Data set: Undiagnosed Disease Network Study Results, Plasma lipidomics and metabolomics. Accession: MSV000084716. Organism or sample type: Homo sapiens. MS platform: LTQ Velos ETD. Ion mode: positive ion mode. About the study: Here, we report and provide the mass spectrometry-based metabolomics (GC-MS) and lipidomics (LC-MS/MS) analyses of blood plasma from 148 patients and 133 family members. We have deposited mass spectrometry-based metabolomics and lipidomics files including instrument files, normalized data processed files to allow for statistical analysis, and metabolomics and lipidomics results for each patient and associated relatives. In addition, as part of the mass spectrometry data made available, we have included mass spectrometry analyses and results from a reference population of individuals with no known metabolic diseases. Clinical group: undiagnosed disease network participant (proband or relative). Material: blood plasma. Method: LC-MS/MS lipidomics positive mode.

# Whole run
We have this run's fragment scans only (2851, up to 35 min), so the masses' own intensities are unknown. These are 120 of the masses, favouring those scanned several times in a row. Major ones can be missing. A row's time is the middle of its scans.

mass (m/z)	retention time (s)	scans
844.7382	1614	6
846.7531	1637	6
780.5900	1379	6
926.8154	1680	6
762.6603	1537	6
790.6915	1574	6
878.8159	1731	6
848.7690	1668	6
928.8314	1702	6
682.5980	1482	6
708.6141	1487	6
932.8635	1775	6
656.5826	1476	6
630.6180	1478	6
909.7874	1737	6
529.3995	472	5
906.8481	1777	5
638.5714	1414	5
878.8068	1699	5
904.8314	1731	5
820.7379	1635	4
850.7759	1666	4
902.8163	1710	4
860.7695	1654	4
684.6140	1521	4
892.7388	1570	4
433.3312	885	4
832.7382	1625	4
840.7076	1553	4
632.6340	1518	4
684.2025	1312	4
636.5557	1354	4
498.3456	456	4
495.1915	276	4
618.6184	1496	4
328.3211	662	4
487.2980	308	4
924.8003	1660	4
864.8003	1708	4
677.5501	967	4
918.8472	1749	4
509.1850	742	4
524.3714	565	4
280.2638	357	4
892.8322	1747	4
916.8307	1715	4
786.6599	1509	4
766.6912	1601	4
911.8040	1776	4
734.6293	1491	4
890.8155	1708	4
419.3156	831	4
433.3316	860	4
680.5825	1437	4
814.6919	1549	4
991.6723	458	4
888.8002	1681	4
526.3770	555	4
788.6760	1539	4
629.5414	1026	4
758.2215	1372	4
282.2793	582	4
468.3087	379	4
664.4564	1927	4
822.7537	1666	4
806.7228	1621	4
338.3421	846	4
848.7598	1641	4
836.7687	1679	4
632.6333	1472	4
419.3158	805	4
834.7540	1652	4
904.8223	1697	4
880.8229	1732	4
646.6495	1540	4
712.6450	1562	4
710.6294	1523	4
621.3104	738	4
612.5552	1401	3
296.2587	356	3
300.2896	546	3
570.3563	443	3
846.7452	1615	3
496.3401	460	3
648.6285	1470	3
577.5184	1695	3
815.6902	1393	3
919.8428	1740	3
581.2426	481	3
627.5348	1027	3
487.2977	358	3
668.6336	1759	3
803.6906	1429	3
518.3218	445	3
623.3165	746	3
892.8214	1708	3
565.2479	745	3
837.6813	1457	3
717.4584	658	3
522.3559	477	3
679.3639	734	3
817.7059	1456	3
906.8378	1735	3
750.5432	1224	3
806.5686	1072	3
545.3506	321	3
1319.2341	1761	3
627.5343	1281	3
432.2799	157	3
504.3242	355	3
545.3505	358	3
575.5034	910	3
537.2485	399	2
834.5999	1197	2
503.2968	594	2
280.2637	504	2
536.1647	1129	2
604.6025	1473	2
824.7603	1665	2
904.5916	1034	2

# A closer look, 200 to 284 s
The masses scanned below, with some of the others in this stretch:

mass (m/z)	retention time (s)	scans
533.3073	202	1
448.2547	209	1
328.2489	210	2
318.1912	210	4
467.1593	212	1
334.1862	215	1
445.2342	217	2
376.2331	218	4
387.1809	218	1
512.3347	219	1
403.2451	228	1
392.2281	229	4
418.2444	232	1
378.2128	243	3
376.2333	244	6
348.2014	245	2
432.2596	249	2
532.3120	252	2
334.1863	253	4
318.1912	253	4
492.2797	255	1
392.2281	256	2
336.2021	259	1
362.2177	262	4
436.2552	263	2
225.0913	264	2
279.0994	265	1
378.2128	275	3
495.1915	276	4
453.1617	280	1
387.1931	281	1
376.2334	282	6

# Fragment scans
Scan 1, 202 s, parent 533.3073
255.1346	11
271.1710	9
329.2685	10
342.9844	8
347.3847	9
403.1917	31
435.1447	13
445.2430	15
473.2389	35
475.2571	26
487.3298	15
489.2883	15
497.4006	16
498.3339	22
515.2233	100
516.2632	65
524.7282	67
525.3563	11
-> Ion formula probably C28H46NaO8+. This scan alone may not settle the call.

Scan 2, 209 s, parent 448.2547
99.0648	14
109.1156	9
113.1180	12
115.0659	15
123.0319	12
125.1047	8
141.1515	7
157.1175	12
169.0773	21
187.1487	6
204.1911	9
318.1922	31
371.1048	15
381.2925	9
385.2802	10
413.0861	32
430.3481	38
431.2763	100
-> Ion formula probably C21H38NO9+. This scan alone may not settle the call. Some main peaks are unassigned, so the spectrum may be mixed.

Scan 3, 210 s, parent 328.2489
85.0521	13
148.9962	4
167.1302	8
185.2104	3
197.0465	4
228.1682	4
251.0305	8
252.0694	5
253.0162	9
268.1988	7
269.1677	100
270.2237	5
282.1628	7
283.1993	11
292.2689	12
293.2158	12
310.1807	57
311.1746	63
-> Ion formula C18H34NO4+; adduct and structure open. This scan alone may not settle the call.

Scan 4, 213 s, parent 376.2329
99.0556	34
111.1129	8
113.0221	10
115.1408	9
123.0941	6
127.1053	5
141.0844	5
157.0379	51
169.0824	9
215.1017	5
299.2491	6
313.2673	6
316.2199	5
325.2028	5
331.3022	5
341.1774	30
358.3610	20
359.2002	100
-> Ion formula probably C18H34NO7+. This scan alone may not settle the call. Some main peaks are unassigned, so the spectrum may be mixed.

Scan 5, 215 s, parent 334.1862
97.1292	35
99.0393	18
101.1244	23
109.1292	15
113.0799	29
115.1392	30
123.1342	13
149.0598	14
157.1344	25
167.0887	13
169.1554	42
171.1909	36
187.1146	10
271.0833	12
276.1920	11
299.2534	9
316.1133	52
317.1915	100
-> Ion formula C15H28NO7+; adduct and structure open. This scan alone may not settle the call.

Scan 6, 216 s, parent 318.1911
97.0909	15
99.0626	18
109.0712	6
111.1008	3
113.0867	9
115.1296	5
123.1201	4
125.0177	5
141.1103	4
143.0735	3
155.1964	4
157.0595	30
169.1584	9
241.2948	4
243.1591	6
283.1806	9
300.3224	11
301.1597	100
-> Ion formula probably C15H28NO6+. This scan alone may not settle the call. Some main peaks are unassigned, so the spectrum may be mixed.

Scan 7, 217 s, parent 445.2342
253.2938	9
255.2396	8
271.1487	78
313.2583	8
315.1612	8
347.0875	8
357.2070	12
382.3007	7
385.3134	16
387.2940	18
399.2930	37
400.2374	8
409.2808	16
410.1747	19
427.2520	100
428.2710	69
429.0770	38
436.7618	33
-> Ion formula probably C25H29N6O2+.

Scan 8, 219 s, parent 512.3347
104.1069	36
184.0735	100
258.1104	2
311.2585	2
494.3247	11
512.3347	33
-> Tentatively the lipid LPC 16:0;O (C24H50NO8P, [M+H]+). Confidence 0.99.
Assigned peaks: 104.1069: C5H14NO+; 184.0735: C5H15NO4P+; 494.3247: C24H49NO7P+ (H2O lost); 512.3347: C24H51NO8P+ precursor

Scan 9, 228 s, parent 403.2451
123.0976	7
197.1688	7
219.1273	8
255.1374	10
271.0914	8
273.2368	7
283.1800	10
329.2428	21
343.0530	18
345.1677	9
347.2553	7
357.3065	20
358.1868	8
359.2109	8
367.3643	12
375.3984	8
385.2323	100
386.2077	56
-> Ion formula probably C22H36NaO5+.

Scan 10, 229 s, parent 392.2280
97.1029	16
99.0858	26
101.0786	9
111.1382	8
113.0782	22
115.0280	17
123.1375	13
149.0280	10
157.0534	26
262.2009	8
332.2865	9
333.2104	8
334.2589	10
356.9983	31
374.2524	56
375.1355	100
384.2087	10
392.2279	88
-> Ion formula probably C18H34NO8+. This scan alone may not settle the call. Some main peaks are unassigned, so the spectrum may be mixed.

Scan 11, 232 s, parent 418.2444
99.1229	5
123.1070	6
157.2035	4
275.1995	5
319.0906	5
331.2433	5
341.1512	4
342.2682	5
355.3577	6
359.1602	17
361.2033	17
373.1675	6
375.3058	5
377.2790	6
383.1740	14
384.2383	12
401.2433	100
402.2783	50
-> Ion formula probably C20H36NO8+. This scan alone may not settle the call.

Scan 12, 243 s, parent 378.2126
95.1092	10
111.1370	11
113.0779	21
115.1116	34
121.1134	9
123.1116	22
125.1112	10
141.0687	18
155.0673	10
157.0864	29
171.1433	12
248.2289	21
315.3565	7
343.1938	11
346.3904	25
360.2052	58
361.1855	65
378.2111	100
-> Ion formula probably C17H32NO8+. This scan alone may not settle the call.

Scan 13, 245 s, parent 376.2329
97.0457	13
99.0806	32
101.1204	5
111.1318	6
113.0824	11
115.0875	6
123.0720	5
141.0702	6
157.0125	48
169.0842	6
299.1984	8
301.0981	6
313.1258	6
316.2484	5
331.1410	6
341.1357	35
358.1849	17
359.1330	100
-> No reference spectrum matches. No confident formula. Fragments with one fitting formula: 141.0702 C11H9+, 113.0824 C4H9N4+, 99.0806 C6H11O+.

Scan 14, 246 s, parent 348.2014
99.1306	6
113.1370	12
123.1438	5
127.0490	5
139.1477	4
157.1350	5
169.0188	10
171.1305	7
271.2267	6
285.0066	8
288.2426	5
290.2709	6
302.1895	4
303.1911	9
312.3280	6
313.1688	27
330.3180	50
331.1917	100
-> Ion formula probably C16H30NO7+. This scan alone may not settle the call.

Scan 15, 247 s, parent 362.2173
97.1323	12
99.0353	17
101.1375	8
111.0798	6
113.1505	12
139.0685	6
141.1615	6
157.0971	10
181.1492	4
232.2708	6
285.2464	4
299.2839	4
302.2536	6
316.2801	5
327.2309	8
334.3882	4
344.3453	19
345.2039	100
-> Ion formula C17H32NO7+; adduct and structure open. This scan alone may not settle the call. Some main peaks are unassigned, so the spectrum may be mixed.

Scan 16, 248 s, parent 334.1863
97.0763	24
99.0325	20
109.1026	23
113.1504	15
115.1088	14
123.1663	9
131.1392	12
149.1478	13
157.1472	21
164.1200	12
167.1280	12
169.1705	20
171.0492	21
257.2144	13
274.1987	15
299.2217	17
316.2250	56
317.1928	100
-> Ion formula C15H28NO7+; adduct and structure open. This scan alone may not settle the call.

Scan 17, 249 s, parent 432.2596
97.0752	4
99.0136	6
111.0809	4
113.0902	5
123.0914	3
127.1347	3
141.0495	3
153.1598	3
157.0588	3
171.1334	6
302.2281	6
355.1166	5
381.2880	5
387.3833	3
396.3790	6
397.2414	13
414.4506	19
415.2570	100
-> Ion formula probably C21H38NO8+. This scan alone may not settle the call. Confidence 0.76.
Assigned peaks: 111.0809: C7H11O+; 415.2570: C21H37NO7+•

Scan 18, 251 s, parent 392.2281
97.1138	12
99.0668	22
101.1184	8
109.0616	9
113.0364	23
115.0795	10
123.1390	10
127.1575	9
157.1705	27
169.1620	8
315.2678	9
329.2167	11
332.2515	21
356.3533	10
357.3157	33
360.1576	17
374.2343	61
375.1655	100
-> Ion formula probably C18H34NO8+. This scan alone may not settle the call. Some main peaks are unassigned, so the spectrum may be mixed.

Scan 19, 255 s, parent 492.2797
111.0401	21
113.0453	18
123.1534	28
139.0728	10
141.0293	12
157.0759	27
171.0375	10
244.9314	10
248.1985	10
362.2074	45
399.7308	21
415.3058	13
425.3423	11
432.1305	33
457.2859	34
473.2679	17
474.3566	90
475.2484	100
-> Ion formula C23H42NO10+; adduct and structure open. This scan alone may not settle the call.

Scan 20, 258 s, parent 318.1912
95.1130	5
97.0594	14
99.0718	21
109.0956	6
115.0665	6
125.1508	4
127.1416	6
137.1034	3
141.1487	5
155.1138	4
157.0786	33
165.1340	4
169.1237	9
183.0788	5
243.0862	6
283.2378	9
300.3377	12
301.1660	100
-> Likely formula C15H24O6 ([M+NH4]+, ion C15H28NO6+). This scan alone may not settle the call. Confidence 0.84.
Assigned peaks: 301.1660: C15H25O6+ (NH3 lost)
Structure candidates for C15H24O6 [M+NH4]+, most likely first: CC=COC1C(C2COC(C)(C)O2)OC2OC(C)(C)OC21: 0.10; none of these: 0.90

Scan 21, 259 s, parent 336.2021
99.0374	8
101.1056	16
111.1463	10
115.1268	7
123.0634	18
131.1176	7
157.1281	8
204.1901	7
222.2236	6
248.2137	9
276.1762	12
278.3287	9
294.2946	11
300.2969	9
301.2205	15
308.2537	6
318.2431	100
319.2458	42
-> Ion formula probably C15H30NO7+. Another ion of the same compound would help confirm this.

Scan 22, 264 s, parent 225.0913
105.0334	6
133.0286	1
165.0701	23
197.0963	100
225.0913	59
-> Tentatively methyl 2-hydroxy-2,2-diphenylacetate, COC(=O)C(O)(c1ccccc1)c1ccccc1 (C15H14O3, [M+H-H2O]+). Confidence 0.69.
Assigned peaks: 105.0334: C7H5O+; 165.0701: C13H9+ (C2H4O2 lost); 197.0963: C14H13O+ (CO lost); 225.0913: C15H13O2+ precursor
Structure candidates for C15H14O3 [M+H-H2O]+, most likely first: methyl 2-hydroxy-2,2-diphenylacetate, COC(=O)C(O)(c1ccccc1)c1ccccc1: 0.69; none of these: 0.31

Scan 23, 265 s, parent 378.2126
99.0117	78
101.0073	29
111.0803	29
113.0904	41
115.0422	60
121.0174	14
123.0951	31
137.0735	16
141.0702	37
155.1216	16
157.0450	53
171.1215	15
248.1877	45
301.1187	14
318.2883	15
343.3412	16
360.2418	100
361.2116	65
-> Ion formula probably C17H32NO8+. This scan alone may not settle the call.

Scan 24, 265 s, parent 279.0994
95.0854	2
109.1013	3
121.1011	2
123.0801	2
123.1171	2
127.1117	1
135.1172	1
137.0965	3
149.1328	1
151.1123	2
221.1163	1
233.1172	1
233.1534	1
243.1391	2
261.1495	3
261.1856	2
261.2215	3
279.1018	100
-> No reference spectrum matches. No confident formula. Fragments with one fitting formula: 151.1123 C10H15O+, 137.0965 C9H13O+, 135.1172 C10H15+, 127.1117 C8H15O+, 123.1171 C9H15+, 121.1011 C9H13+, 109.1013 C8H13+, 95.0854 C7H11+.

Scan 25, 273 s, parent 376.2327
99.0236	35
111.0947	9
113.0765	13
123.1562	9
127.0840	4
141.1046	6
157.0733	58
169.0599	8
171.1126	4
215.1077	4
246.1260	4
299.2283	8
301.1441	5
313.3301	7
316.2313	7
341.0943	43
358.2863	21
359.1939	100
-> Ion formula probably C18H34NO7+. This scan alone may not settle the call.

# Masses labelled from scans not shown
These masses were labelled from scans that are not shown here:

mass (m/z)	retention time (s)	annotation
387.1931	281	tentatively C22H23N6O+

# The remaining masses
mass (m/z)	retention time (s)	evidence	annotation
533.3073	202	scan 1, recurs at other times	tentatively C28H46NaO8+ (perhaps background, or a peak's tail)
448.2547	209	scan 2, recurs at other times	tentatively C21H38NO9+ (the spectrum may be mixed) (perhaps background, or a peak's tail)
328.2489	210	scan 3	probably C18H34NO4+
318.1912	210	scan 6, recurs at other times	tentatively C15H28NO6+ (the spectrum may be mixed) (perhaps background, or a peak's tail)
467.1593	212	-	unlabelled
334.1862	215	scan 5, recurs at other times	probably C15H28NO7+ (perhaps background, or a peak's tail)
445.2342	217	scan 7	tentatively C25H29N6O2+
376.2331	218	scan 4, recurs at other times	tentatively C18H34NO7+ (the spectrum may be mixed) (perhaps background, or a peak's tail)
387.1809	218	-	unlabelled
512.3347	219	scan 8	tentatively LPC 16:0;O, C24H50NO8P [M+H]+
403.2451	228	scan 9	tentatively C22H36NaO5+
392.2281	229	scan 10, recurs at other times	tentatively C18H34NO8+ (the spectrum may be mixed) (perhaps background, or a peak's tail)
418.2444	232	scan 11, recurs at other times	tentatively C20H36NO8+ (perhaps background, or a peak's tail)
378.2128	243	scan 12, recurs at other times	tentatively C17H32NO8+ (perhaps background, or a peak's tail)
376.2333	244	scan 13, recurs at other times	unlabelled (perhaps background, or a peak's tail)
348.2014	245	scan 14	tentatively C16H30NO7+
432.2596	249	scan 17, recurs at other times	tentatively C21H38NO8+ (perhaps background, or a peak's tail)
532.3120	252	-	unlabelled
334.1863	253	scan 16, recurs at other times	probably C15H28NO7+ (perhaps background, or a peak's tail)
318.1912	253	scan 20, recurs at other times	probably C15H24O6 [M+NH4]+ (perhaps background, or a peak's tail)
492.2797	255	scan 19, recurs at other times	probably C23H42NO10+ (perhaps background, or a peak's tail)
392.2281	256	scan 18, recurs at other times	tentatively C18H34NO8+ (the spectrum may be mixed) (perhaps background, or a peak's tail)
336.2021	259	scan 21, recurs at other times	tentatively C15H30NO7+ (perhaps background, or a peak's tail)
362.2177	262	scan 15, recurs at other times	probably C17H32NO7+ (the spectrum may be mixed) (perhaps background, or a peak's tail)
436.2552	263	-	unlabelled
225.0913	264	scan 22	tentatively methyl 2-hydroxy-2,2-diphenylacetate, C15H14O3 [M+H-H2O]+
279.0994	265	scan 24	unlabelled
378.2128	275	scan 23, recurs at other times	tentatively C17H32NO8+ (perhaps background, or a peak's tail)
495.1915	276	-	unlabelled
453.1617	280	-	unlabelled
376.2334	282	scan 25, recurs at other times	tentatively C18H34NO7+ (perhaps background, or a peak's tail)